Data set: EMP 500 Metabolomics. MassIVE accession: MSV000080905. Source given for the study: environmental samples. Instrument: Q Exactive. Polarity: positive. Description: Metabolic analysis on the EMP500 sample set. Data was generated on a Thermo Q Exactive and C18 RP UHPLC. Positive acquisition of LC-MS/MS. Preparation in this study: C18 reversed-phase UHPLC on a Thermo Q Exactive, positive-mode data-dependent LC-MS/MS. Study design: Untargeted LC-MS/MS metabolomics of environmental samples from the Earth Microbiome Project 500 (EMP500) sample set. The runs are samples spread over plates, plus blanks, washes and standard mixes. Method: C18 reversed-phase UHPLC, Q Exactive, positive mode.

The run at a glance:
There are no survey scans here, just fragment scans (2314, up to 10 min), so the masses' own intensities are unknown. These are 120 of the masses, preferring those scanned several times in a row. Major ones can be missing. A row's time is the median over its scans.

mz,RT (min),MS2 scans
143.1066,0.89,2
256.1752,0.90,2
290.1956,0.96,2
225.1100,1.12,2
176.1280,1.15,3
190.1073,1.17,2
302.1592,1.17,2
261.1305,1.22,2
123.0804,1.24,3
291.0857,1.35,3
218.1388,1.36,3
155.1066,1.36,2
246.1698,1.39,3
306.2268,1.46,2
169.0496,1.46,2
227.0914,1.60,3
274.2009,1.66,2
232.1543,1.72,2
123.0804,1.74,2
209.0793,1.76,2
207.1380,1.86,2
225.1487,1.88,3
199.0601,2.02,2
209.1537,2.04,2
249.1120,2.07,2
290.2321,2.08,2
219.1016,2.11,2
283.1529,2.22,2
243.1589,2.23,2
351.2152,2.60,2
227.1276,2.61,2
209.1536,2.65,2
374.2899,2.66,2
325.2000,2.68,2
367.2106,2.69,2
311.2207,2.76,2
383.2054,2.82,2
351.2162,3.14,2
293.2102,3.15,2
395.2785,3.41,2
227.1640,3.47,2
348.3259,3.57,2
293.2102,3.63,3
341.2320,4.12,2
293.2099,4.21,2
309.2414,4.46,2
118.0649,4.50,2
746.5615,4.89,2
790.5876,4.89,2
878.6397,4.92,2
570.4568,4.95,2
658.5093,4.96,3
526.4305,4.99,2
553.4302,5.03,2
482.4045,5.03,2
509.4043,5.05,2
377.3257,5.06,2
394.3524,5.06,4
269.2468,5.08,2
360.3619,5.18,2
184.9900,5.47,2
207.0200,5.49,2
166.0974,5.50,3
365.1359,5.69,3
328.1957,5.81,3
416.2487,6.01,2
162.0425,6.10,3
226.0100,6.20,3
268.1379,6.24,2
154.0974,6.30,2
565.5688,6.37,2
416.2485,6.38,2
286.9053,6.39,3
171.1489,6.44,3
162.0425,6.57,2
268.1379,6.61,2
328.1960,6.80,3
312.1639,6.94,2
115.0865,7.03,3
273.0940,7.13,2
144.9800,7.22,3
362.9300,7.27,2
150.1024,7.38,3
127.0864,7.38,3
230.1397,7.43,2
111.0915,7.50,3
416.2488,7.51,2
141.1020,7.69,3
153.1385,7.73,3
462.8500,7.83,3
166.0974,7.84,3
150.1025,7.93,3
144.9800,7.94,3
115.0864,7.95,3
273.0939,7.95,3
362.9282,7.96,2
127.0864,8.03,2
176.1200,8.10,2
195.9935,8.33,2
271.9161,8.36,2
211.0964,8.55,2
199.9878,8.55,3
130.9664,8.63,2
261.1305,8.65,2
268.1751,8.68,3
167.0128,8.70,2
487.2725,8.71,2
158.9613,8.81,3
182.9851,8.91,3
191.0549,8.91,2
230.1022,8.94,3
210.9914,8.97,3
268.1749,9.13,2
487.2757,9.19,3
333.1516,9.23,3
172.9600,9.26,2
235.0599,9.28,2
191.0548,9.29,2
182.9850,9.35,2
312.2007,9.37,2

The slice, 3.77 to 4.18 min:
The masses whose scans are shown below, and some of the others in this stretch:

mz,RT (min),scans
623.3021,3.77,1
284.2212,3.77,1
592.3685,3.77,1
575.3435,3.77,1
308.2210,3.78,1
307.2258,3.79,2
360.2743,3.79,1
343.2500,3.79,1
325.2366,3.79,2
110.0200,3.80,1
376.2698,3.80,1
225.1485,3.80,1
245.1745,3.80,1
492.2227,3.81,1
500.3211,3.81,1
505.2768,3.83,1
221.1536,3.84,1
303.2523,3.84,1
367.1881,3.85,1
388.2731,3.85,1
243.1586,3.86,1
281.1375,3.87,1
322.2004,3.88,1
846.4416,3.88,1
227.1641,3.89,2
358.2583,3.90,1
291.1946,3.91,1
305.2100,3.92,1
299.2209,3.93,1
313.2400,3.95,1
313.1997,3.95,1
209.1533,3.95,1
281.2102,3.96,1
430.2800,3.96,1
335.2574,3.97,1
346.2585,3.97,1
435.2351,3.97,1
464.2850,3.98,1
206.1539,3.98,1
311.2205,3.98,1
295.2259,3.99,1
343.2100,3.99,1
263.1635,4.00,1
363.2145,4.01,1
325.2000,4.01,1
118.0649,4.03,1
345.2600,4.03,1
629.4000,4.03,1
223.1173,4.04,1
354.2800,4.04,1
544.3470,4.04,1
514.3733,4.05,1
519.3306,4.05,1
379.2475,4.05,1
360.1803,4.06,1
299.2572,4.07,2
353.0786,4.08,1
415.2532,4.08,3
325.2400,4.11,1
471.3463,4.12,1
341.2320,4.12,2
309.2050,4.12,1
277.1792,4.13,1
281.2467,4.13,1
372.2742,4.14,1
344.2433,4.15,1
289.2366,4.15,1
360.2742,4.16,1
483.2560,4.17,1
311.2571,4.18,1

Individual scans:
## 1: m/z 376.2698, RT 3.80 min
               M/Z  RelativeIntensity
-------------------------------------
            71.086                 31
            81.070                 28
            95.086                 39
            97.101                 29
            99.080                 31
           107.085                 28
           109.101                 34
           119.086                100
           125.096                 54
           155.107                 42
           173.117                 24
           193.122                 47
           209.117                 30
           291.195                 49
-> C19H38NO6+; most likely C19H34O6 as [M+NH4]+. No structure assigned.
Fragment ions: 71.086 C5H11+; 81.070 C6H9+; 95.086 C7H11+; 97.101 C7H13+; 99.080 C6H11O+; 107.085 C8H11+; 109.101 C8H13+; 119.086 C9H11+; 125.096 C8H13O+; 155.107 C9H15O2+; 173.117 C9H17O3+; 193.122 C12H17O2+; 291.195 C18H27O3+

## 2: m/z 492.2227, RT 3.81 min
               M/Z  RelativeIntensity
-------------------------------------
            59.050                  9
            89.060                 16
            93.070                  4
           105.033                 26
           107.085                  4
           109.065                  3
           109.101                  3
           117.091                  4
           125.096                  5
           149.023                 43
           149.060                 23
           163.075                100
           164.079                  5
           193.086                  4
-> C25H34NO9+; most likely C25H30O9 as [M+NH4]+. No structure assigned. Likely class: Benzene and substituted derivatives.
Fragment ions: 59.050 C3H7O+; 89.060 C4H9O2+; 105.033 C7H5O+; 107.085 C8H11+; 117.091 C6H13O2+; 125.096 C8H13O+; 149.023 C8H5O3+; 149.060 C9H9O2+; 163.075 C10H11O2+; 193.086 C11H13O3+

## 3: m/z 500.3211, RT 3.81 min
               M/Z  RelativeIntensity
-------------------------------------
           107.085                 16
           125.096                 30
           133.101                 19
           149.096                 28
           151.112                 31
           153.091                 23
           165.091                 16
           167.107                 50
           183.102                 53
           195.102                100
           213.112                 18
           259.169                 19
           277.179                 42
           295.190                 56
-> C26H46NO8+; most likely C26H42O8 as [M+NH4]+. No structure assigned.
Fragment ions: 107.085 C8H11+; 125.096 C8H13O+; 133.101 C10H13+; 149.096 C10H13O+; 151.112 C10H15O+; 153.091 C9H13O2+; 165.091 C10H13O2+; 167.107 C10H15O2+; 183.102 C10H15O3+; 195.102 C11H15O3+; 213.112 C11H17O4+; 259.169 C17H23O2+; 277.179 C17H25O3+; 295.190 C17H27O4+

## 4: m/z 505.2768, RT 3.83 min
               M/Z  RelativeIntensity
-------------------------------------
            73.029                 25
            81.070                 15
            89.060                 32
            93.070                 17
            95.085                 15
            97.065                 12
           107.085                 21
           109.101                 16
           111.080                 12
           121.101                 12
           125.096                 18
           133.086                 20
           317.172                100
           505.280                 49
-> Appears at about the same time as scan 3, and the two masses fit one molecule, C26H42O8, as [M+NH4]+ there and [M+Na]+ here. So this ion is probably C26H42NaO8+.
Fragment ions: 73.029 C3H5O2+; 81.070 C6H9+; 89.060 C4H9O2+; 93.070 C7H9+; 95.085 C7H11+; 97.065 C6H9O+; 107.085 C8H11+; 109.101 C8H13+; 111.080 C7H11O+; 121.101 C9H13+; 125.096 C8H13O+; 133.086 C6H13O3+; 317.172 C17H26NaO4+ (C9H16O4 lost); 505.280 precursor

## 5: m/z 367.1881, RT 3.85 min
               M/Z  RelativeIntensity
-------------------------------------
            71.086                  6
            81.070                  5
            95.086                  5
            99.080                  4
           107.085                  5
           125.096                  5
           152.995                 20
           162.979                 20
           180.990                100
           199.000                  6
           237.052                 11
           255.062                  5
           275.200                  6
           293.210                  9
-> C16H32O7P+; most likely C16H31O7P as [M+H]+. No structure assigned.
Fragment ions: 71.086 C5H11+; 81.070 C6H9+; 95.086 C7H11+; 99.080 C6H11O+; 107.085 C8H11+; 125.096 C8H13O+; 152.995 C3H6O5P+; 162.979 C4H4O5P+; 180.990 C4H6O6P+ (C12H26O lost); 199.000 C4H8O7P+ (C12H24 lost); 237.052 C8H14O6P+ (C8H18O lost); 255.062 C8H16O7P+ (C8H16 lost)

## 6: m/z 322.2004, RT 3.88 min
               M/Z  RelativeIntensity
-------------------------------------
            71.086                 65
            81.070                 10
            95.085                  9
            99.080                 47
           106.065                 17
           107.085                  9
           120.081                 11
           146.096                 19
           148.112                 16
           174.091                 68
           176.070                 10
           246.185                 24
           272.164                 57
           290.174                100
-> C18H28NO4+; most likely C18H27NO4 as [M+H]+. No structure assigned.
Fragment ions: 71.086 C5H11+; 81.070 C6H9+; 95.085 C7H11+; 99.080 C6H11O+; 106.065 C7H8N+; 107.085 C8H11+; 120.081 C8H10N+; 146.096 C10H12N+ (C8H16O4 lost); 148.112 C10H14N+ (C8H14O4 lost); 174.091 C11H12NO+ (C7H16O3 lost); 176.070 C10H10NO2+ (C8H18O2 lost); 246.185 C16H24NO+ (C2H4O3 lost); 272.164 C17H22NO2+; 290.174 C17H24NO3+ (CH4O lost)

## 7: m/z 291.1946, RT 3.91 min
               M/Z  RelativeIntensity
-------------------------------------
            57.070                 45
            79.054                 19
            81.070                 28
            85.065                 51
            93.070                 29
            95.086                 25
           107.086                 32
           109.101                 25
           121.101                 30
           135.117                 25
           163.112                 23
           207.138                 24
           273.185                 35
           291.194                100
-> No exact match. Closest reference: FA 18:4 ([M+H]+ 277.2162), shifted by +13.9793 (+O -H2). (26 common, 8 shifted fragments) That gives C18H26O3 ([M+H]+). The link is tentative.
Fragment ions: 57.070 C4H9+; 79.054 C6H7+; 81.070 C6H9+; 85.065 C5H9O+; 93.070 C7H9+ (C11H18O3 lost); 95.086 C7H11+ (C11H16O3 lost); 107.086 C8H11+ (C10H16O3 lost); 109.101 C8H13+ (C10H14O3 lost); 121.101 C9H13+ (C9H14O3 lost); 135.117 C10H15+ (C8H12O3 lost); 163.112 C11H15O+ (C7H12O2 lost); 207.138 C13H19O2+ (C5H8O lost); 273.185 C18H25O2+ (H2O lost); 291.194 precursor

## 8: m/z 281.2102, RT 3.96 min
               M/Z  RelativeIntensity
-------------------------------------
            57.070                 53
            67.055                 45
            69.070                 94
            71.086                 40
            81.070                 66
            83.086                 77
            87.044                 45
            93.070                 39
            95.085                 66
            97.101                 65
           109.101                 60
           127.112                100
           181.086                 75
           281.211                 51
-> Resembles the [M+H-H2O]+ spectrum of FA 18:2;O (m/z 279.2319); the precursor differs by +O -CH2. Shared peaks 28, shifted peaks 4. That gives C17H29O3+. The link is tentative.
Fragment ions: 57.070 C4H9+; 67.055 C5H7+; 69.070 C5H9+; 71.086 C5H11+; 81.070 C6H9+; 83.086 C6H11+ (C11H18O3 lost); 93.070 C7H9+ (C10H20O3 lost); 95.085 C7H11+ (C10H18O3 lost); 97.101 C7H13+ (C10H16O3 lost); 109.101 C8H13+ (C9H16O3 lost); 281.211 precursor

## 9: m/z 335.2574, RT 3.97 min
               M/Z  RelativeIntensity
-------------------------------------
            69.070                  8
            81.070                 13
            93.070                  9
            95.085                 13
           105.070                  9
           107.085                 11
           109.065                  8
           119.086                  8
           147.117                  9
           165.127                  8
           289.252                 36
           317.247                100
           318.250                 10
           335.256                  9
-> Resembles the [M+H-2H2O]+ spectrum of FA 18:2;O3 (m/z 293.2111); the precursor differs by +C3H6. 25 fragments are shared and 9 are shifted. Ion formula C21H35O3+. Probably C3H6 more (longer chain); the site is not known. Treat the relationship as a lead only.
Fragment ions: 69.070 C5H9+; 81.070 C6H9+; 93.070 C7H9+; 95.085 C7H11+; 105.070 C8H9+; 107.085 C8H11+; 109.065 C7H9O+; 119.086 C9H11+; 147.117 C11H15+ (C10H20O3 lost); 165.127 C11H17O+ (C10H18O2 lost); 289.252 C20H33O+ (CH2O2 lost); 317.247 C21H33O2+ (H2O lost); 335.256 precursor

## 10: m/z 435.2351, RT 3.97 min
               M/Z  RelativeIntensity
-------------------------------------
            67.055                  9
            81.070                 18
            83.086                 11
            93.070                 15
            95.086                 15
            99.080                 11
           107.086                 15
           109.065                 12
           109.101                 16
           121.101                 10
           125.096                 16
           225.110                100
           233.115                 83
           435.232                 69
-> Small ions: 121.101 C9H13+, 109.101 C8H13+, 107.086 C8H11+, 95.086 C7H11+, 93.070 C7H9+, 83.086 C6H11+, 81.070 C6H9+, 67.055 C5H7+. Candidate ion formulas, none certain: C22H36NaO7+, score 0.15. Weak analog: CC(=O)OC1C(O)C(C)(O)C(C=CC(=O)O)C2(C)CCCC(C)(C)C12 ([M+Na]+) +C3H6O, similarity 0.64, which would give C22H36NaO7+.

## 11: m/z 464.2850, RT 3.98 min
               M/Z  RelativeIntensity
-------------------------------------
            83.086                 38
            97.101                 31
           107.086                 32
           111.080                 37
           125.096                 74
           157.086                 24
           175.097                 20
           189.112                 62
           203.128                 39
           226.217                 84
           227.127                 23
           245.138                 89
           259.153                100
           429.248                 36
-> Ion formula C22H42NO9+; adduct and structure open.
Fragment ions: 83.086 C6H11+; 97.101 C7H13+; 107.086 C8H11+; 111.080 C7H11O+; 125.096 C8H13O+; 157.086 C8H13O3+; 175.097 C8H15O4+; 189.112 C9H17O4+; 203.128 C10H19O4+; 226.217 C14H28NO+; 227.127 C12H19O4+; 245.138 C12H21O5+; 259.153 C13H23O5+; 429.248 C22H37O8+ (H2O + NH3 lost)

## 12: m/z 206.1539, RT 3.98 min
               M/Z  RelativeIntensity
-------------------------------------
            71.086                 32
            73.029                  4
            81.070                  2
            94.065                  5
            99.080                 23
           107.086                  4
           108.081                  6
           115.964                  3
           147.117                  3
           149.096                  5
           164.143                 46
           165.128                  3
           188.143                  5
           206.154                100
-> Ion formula C13H20NO+; adduct and structure open.
Fragment ions: 71.086 C5H11+ (C8H9NO lost); 81.070 C6H9+ (C7H11NO lost); 94.065 C6H8N+ (C7H12O lost); 99.080 C6H11O+ (C7H9N lost); 107.086 C8H11+ (C5H9NO lost); 108.081 C7H10N+ (C6H10O lost); 147.117 C11H15+ (C2H5NO lost); 149.096 C10H13O+ (C3H7N lost); 164.143 C11H18N+ (C2H2O lost); 165.128 C11H17O+ (C2H3N lost); 188.143 C13H18N+ (H2O lost); 206.154 precursor

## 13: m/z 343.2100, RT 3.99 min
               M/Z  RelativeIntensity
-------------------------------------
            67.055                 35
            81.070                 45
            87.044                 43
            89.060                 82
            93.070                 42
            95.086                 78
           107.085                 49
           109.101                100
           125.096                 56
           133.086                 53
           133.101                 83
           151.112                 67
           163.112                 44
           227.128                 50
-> C18H31O6+; most likely C18H30O6 as [M+H]+. No structure assigned.
Fragment ions: 67.055 C5H7+; 81.070 C6H9+; 87.044 C4H7O2+; 89.060 C4H9O2+; 93.070 C7H9+; 95.086 C7H11+; 107.085 C8H11+; 109.101 C8H13+; 125.096 C8H13O+; 133.086 C6H13O3+; 133.101 C10H13+; 151.112 C10H15O+ (C8H16O5 lost); 163.112 C11H15O+ (C7H16O5 lost); 227.128 C12H19O4+ (C6H12O2 lost)

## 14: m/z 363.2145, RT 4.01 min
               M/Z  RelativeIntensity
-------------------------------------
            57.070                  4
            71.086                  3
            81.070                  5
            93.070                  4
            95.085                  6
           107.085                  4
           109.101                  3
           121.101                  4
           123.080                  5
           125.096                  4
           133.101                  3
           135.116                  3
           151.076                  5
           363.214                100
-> Ion formula C19H32NaO5+; adduct and structure open. Another ion of the same compound would help confirm this.
Fragment ions: 57.070 C4H9+; 71.086 C5H11+; 81.070 C6H9+; 93.070 C7H9+; 95.085 C7H11+; 107.085 C8H11+; 109.101 C8H13+; 121.101 C9H13+; 123.080 C8H11O+; 125.096 C8H13O+; 133.101 C10H13+; 135.116 C10H15+; 151.076 C9H11O2+; 363.214 precursor

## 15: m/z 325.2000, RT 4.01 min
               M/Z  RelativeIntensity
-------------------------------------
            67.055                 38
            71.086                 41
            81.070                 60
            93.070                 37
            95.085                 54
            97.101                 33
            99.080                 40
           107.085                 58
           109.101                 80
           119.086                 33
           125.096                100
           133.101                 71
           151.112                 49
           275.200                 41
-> Elutes with scan 13, and the two masses fit one molecule, C18H30O6, as [M+H]+ there and [M+H-H2O]+ here. That would make the ion C18H29O5+.
Fragment ions: 67.055 C5H7+; 71.086 C5H11+; 81.070 C6H9+; 93.070 C7H9+; 95.085 C7H11+; 97.101 C7H13+; 99.080 C6H11O+; 107.085 C8H11+; 109.101 C8H13+; 119.086 C9H11+; 125.096 C8H13O+; 133.101 C10H13+ (C8H16O5 lost); 151.112 C10H15O+ (C8H14O4 lost)

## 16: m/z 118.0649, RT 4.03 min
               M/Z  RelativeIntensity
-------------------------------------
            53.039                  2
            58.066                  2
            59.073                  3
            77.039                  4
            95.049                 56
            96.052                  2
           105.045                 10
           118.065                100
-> Best ion formula, uncertain: C8H8N+.

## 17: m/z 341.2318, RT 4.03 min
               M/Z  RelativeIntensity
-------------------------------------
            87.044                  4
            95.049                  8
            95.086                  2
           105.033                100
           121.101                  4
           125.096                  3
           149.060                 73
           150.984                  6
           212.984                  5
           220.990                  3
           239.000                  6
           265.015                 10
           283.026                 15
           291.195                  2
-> Best ion formula, uncertain: C19H33O5+. This scan alone may not settle the call.
Fragment ions: 95.049 C6H7O+; 105.033 C7H5O+; 149.060 C9H9O2+

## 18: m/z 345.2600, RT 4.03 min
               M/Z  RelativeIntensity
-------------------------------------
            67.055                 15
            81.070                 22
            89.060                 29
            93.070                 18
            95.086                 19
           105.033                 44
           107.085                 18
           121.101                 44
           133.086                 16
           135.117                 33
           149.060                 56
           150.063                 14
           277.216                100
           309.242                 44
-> Small ions: 135.117 C10H15+, 121.101 C9H13+, 107.085 C8H11+, 95.086 C7H11+, 93.070 C7H9+, 89.060 C4H9O2+, 81.070 C6H9+, 67.055 C5H7+. Often a marker: 89.060 (polyethylene glycol unit); isomers are possible.

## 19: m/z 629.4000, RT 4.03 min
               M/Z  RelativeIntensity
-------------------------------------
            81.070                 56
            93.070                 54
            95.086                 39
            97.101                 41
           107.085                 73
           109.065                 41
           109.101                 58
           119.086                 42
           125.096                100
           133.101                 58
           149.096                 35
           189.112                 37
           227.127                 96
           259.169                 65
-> Small ions: 133.101 C10H13+, 119.086 C9H11+, 109.101 C8H13+, 107.085 C8H11+, 97.101 C7H13+, 95.086 C7H11+, 93.070 C7H9+, 81.070 C6H9+.

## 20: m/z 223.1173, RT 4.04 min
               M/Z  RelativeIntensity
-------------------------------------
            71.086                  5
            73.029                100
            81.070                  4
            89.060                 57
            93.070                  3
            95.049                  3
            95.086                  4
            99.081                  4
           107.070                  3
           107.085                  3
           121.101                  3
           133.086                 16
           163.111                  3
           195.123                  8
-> Tentatively 2-[2-[2-(2-hydroxyethoxy)ethoxy]ethoxy]ethyl formate, O=COCCOCCOCCOCCO or a related isomer (C9H18O6, [M+H]+).
Ranked candidates for C9H18O6 [M+H]+: 2-[2-[2-(2-hydroxyethoxy)ethoxy]ethoxy]ethyl formate, O=COCCOCCOCCOCCO (0.43); other (0.57)
Fragment ions: 71.086 C5H11+ (C4H8O6 lost); 73.029 C3H5O2+ (C6H14O4 lost); 89.060 C4H9O2+ (C5H10O4 lost); 99.081 C6H11O+ (C3H8O5 lost); 133.086 C6H13O3+ (C3H6O3 lost); 195.123 C8H19O5+ (CO lost)

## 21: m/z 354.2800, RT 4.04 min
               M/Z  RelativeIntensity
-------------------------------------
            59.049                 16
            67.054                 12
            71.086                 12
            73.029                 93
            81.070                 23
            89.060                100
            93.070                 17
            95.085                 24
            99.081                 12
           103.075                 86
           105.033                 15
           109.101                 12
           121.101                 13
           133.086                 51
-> Small ions: 121.101 C9H13+, 109.101 C8H13+, 95.085 C7H11+, 93.070 C7H9+, 89.060 C4H9O2+, 81.070 C6H9+, 73.029 C3H5O2+, 71.086 C5H11+, 67.054 C5H7+, 59.049 C3H7O+. Often a marker: 89.060 (polyethylene glycol unit); isomers are possible.

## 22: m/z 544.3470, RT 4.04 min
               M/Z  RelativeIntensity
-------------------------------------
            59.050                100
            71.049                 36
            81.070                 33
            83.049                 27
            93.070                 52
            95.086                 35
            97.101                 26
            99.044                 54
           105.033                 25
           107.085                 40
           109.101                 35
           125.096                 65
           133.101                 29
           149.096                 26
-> C28H50NO9+; most likely C28H46O9 as [M+NH4]+. No structure assigned.
Fragment ions: 59.050 C3H7O+; 71.049 C4H7O+; 81.070 C6H9+; 83.049 C5H7O+; 93.070 C7H9+; 95.086 C7H11+; 97.101 C7H13+; 99.044 C5H7O2+; 105.033 C7H5O+; 107.085 C8H11+; 109.101 C8H13+; 125.096 C8H13O+; 133.101 C10H13+; 149.096 C10H13O+

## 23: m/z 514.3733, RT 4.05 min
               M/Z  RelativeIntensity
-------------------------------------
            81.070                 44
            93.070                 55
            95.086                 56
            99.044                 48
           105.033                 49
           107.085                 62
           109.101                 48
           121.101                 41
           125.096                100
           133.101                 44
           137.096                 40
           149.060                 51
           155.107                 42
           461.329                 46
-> Candidate ion formulas, none certain: C28H52NO7+, score 0.64. Under C28H52NO7+: assigned product ions: 155.107 C9H15O2+, 149.060 C9H9O2+, 137.096 C9H13O+, 133.101 C10H13+, 125.096 C8H13O+, 121.101 C9H13+, 109.101 C8H13+, 107.085 C8H11+, 105.033 C7H5O+, 99.044 C5H7O2+, 95.086 C7H11+, 93.070 C7H9+, 81.070 C6H9+.

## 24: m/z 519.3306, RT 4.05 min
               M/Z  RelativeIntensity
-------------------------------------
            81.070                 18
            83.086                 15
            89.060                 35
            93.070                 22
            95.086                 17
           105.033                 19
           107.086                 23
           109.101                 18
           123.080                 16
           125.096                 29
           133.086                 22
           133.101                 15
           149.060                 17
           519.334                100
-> Best ion formula, uncertain: C30H47O7+. This scan alone may not settle the call.
Ranked candidates for C30H46O7 [M+H]+: Cucurbitacin F, CC(C)(O)C=CC(=O)C(C)(O)C1C(O)CC2(C)C3CC=C4C(CC(O)C(O)C4(C)C)C3(C)C(=O)CC12C (0.12); other (0.88)
Fragment ions: 81.070 C6H9+; 83.086 C6H11+; 93.070 C7H9+; 95.086 C7H11+; 105.033 C7H5O+; 107.086 C8H11+; 109.101 C8H13+; 123.080 C8H11O+; 125.096 C8H13O+; 133.101 C10H13+; 149.060 C9H9O2+; 519.334 precursor

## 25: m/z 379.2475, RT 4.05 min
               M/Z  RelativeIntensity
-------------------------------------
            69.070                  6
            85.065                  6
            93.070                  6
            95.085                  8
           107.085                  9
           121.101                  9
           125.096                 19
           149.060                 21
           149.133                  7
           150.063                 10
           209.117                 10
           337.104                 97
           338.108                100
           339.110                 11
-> Ion formula C22H35O5+; adduct and structure open. This scan alone may not settle the call. Much of the strong signal is not assigned to this ion.

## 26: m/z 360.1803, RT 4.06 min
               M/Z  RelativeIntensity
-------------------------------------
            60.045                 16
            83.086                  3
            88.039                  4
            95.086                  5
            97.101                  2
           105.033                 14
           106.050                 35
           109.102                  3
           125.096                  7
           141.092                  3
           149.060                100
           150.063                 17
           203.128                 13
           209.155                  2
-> Best ion formula, uncertain: C20H26NO5+.
Fragment ions: 60.045 C2H6NO+; 88.039 C3H6NO2+; 95.086 C7H11+; 105.033 C7H5O+; 106.050 C3H8NO3+; 125.096 C8H13O+; 149.060 C9H9O2+; 203.128 C10H19O4+ (C10H7NO lost)

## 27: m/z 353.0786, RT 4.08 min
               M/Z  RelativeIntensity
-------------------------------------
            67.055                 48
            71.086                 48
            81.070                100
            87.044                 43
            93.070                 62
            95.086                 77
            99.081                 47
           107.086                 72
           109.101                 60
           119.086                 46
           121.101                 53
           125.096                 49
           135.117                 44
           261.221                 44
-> Small ions: 135.117 C10H15+, 121.101 C9H13+, 119.086 C9H11+, 109.101 C8H13+, 107.086 C8H11+, 95.086 C7H11+, 93.070 C7H9+, 87.044 C4H7O2+, 81.070 C6H9+, 71.086 C5H11+, 67.055 C5H7+. Candidate ion formulas, none certain: C17H18ClO6+, score 0.15. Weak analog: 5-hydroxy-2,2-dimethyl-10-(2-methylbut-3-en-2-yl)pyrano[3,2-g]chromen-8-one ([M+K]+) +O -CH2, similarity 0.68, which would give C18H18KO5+.

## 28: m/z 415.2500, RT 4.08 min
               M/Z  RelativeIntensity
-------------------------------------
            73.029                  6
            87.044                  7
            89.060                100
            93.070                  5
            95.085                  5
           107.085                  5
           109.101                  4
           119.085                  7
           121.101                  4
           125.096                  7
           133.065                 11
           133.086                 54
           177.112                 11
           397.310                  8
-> Small ions: 119.085 C9H11+, 95.085 C7H11+, 93.070 C7H9+, 89.060 C4H9O2+, 87.044 C4H7O2+, 73.029 C3H5O2+. Often a marker: 89.060 (polyethylene glycol unit); isomers are possible. Candidate ion formulas, none certain: C25H35O5+, score 0.14.

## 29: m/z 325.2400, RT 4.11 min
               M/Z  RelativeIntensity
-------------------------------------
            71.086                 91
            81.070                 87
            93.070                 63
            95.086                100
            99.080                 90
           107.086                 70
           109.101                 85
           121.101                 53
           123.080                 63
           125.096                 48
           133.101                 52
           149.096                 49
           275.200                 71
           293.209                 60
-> Small ions: 133.101 C10H13+, 121.101 C9H13+, 109.101 C8H13+, 107.086 C8H11+, 95.086 C7H11+, 93.070 C7H9+, 81.070 C6H9+, 71.086 C5H11+. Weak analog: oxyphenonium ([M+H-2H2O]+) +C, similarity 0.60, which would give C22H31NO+.

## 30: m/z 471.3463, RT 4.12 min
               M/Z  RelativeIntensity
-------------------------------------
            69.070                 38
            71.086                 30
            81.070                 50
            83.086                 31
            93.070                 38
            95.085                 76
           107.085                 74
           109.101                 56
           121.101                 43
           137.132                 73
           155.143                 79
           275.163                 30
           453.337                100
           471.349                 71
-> Ion formula C30H47O4+; adduct and structure open.
Fragment ions: 69.070 C5H9+; 71.086 C5H11+; 81.070 C6H9+; 83.086 C6H11+; 93.070 C7H9+; 95.085 C7H11+; 107.085 C8H11+; 109.101 C8H13+; 121.101 C9H13+; 137.132 C10H17+; 155.143 C10H19O+; 275.163 C17H23O3+ (C13H24O lost); 453.337 C30H45O3+ (H2O lost); 471.349 precursor

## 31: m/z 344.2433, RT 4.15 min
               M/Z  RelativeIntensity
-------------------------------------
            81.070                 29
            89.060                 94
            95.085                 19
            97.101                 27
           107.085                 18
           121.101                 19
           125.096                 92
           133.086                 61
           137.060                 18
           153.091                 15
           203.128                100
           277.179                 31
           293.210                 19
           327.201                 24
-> Best ion formula, uncertain: C18H34NO5+. This scan alone may not settle the call.
Fragment ions: 81.070 C6H9+; 95.085 C7H11+; 97.101 C7H13+; 107.085 C8H11+; 121.101 C9H13+; 125.096 C8H13O+; 137.060 C8H9O2+; 153.091 C9H13O2+ (C9H21NO3 lost); 203.128 C10H19O4+ (C8H15NO lost); 277.179 C17H25O3+

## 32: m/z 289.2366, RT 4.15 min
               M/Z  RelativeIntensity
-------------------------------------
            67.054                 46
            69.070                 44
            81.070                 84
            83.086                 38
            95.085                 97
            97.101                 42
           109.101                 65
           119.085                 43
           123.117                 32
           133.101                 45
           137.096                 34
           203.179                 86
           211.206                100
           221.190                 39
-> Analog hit: Nephromopsic acid | CCCCCCCCCCCCCC1OC(=O)C(C)C1C(=O)O | [M+CH3OH+H]+ | delta -70.0419 | -C4H6O. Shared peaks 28, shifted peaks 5. Formula C15H28O3, [M+CH3OH+H]+. The formula is firmer than the structure.
Fragment ions: 67.054 C5H7+; 69.070 C5H9+; 81.070 C6H9+; 83.086 C6H11+; 95.085 C7H11+; 97.101 C7H13+ (C9H20O4 lost); 109.101 C8H13+; 119.085 C9H11+; 123.117 C9H15+; 133.101 C10H13+; 137.096 C9H13O+; 203.179 C15H23+; 211.206 C14H27O+ (C2H6O3 lost); 221.190 C15H25O+

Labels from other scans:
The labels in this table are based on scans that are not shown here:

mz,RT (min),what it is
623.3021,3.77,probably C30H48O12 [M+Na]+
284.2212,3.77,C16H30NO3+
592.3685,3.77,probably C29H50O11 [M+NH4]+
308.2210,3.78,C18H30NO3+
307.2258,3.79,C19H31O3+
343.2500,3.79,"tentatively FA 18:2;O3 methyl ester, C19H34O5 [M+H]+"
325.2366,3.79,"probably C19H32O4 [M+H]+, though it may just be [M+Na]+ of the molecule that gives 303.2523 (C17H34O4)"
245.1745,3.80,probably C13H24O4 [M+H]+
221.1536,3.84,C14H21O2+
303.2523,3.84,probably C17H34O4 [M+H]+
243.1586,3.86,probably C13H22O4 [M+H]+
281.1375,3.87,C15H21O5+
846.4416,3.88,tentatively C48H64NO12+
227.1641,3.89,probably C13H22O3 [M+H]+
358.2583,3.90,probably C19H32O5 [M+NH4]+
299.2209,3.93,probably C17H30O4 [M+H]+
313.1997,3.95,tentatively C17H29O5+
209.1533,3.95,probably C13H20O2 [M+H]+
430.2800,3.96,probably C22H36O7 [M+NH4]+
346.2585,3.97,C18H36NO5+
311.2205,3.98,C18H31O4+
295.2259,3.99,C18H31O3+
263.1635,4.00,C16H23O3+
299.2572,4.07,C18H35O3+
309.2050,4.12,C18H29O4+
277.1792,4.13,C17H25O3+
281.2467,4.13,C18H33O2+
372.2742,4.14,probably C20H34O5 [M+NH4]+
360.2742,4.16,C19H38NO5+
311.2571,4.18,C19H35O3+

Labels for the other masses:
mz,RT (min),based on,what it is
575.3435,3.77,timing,probably [M+H]+ of the molecule that gives 592.3685 (C29H50O11)
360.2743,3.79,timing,probably [M+NH4]+ of the molecule that gives 343.2500 (tentatively FA 18:2;O3 methyl ester)
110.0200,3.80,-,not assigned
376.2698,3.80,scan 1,probably C19H34O6 [M+NH4]+
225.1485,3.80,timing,probably [M+H-H2O]+ of the molecule that gives 243.1586 (C13H22O4)
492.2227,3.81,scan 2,probably C25H30O9 [M+NH4]+
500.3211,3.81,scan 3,probably C26H42O8 [M+NH4]+
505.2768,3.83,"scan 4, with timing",probably [M+Na]+ of the molecule that gives 500.3211 (C26H42O8)
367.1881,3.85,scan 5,probably C16H31O7P [M+H]+
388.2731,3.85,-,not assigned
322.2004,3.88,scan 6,probably C18H27NO4 [M+H]+
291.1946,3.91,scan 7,probably C18H26O3 [M+H]+
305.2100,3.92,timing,probably [M+H-2H2O]+ of the molecule that gives 358.2583 (C19H32O5)
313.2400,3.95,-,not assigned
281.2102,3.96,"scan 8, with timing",probably [M+H-H2O]+ of the molecule that gives 299.2209 (C17H30O4)
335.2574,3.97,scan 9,C21H35O3+
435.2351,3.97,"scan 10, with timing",probably [M+Na]+ of the molecule that gives 430.2800 (C22H36O7)
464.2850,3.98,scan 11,C22H42NO9+
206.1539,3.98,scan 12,C13H20NO+
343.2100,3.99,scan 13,probably C18H30O6 [M+H]+
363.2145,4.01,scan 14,probably C19H32NaO5+
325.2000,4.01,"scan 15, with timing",probably [M+H-H2O]+ of the molecule that gives 343.2100 (C18H30O6)
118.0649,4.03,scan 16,tentatively C8H8N+
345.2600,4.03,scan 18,not assigned
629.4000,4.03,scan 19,not assigned
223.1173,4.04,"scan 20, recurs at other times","tentatively 2-[2-[2-(2-hydroxyethoxy)ethoxy]ethoxy]ethyl formate or an isomer, C9H18O6 [M+H]+, usually a lab contaminant (perhaps background, or a peak's tail)"
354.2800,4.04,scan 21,not assigned
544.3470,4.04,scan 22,probably C28H46O9 [M+NH4]+
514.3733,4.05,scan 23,not assigned
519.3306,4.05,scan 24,tentatively C30H47O7+
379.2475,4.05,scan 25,probably C22H35O5+ (the spectrum may be mixed)
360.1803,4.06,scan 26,tentatively C20H26NO5+
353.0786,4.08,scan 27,not assigned
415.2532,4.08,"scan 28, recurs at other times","not assigned (perhaps background, or a peak's tail)"
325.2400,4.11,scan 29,not assigned
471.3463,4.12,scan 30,C30H47O4+
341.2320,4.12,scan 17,tentatively C19H33O5+
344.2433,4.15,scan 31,tentatively C18H34NO5+
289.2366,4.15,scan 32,probably C15H28O3 [M+CH3OH+H]+
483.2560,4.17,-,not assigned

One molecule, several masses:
- At 3.77 min, 2 masses probably come from one molecule, C29H50O11: 592.3685 [M+NH4]+ and 575.3435 [M+H]+.
- At 3.79 min, 2 masses probably come from one molecule, tentatively FA 18:2;O3 methyl ester (C19H34O5): 343.2500 [M+H]+ and 360.2743 [M+NH4]+.
- At 3.81 min, 2 masses probably come from one molecule, C26H42O8: 500.3211 [M+NH4]+ and 505.2768 [M+Na]+.
- At 3.86 min, 2 masses probably come from one molecule, C13H22O4: 243.1586 [M+H]+ and 225.1485 [M+H-H2O]+.
- At 3.90 min, 2 masses probably come from one molecule, C19H32O5: 358.2583 [M+NH4]+ and 305.2100 [M+H-2H2O]+.
- At 3.93 min, 2 masses probably come from one molecule, C17H30O4: 299.2209 [M+H]+ and 281.2102 [M+H-H2O]+.
- At 3.96 min, 2 masses probably come from one molecule, C22H36O7: 430.2800 [M+NH4]+ and 435.2351 [M+Na]+.
- At 3.99 min, 2 masses probably come from one molecule, C18H30O6: 343.2100 [M+H]+ and 325.2000 [M+H-H2O]+.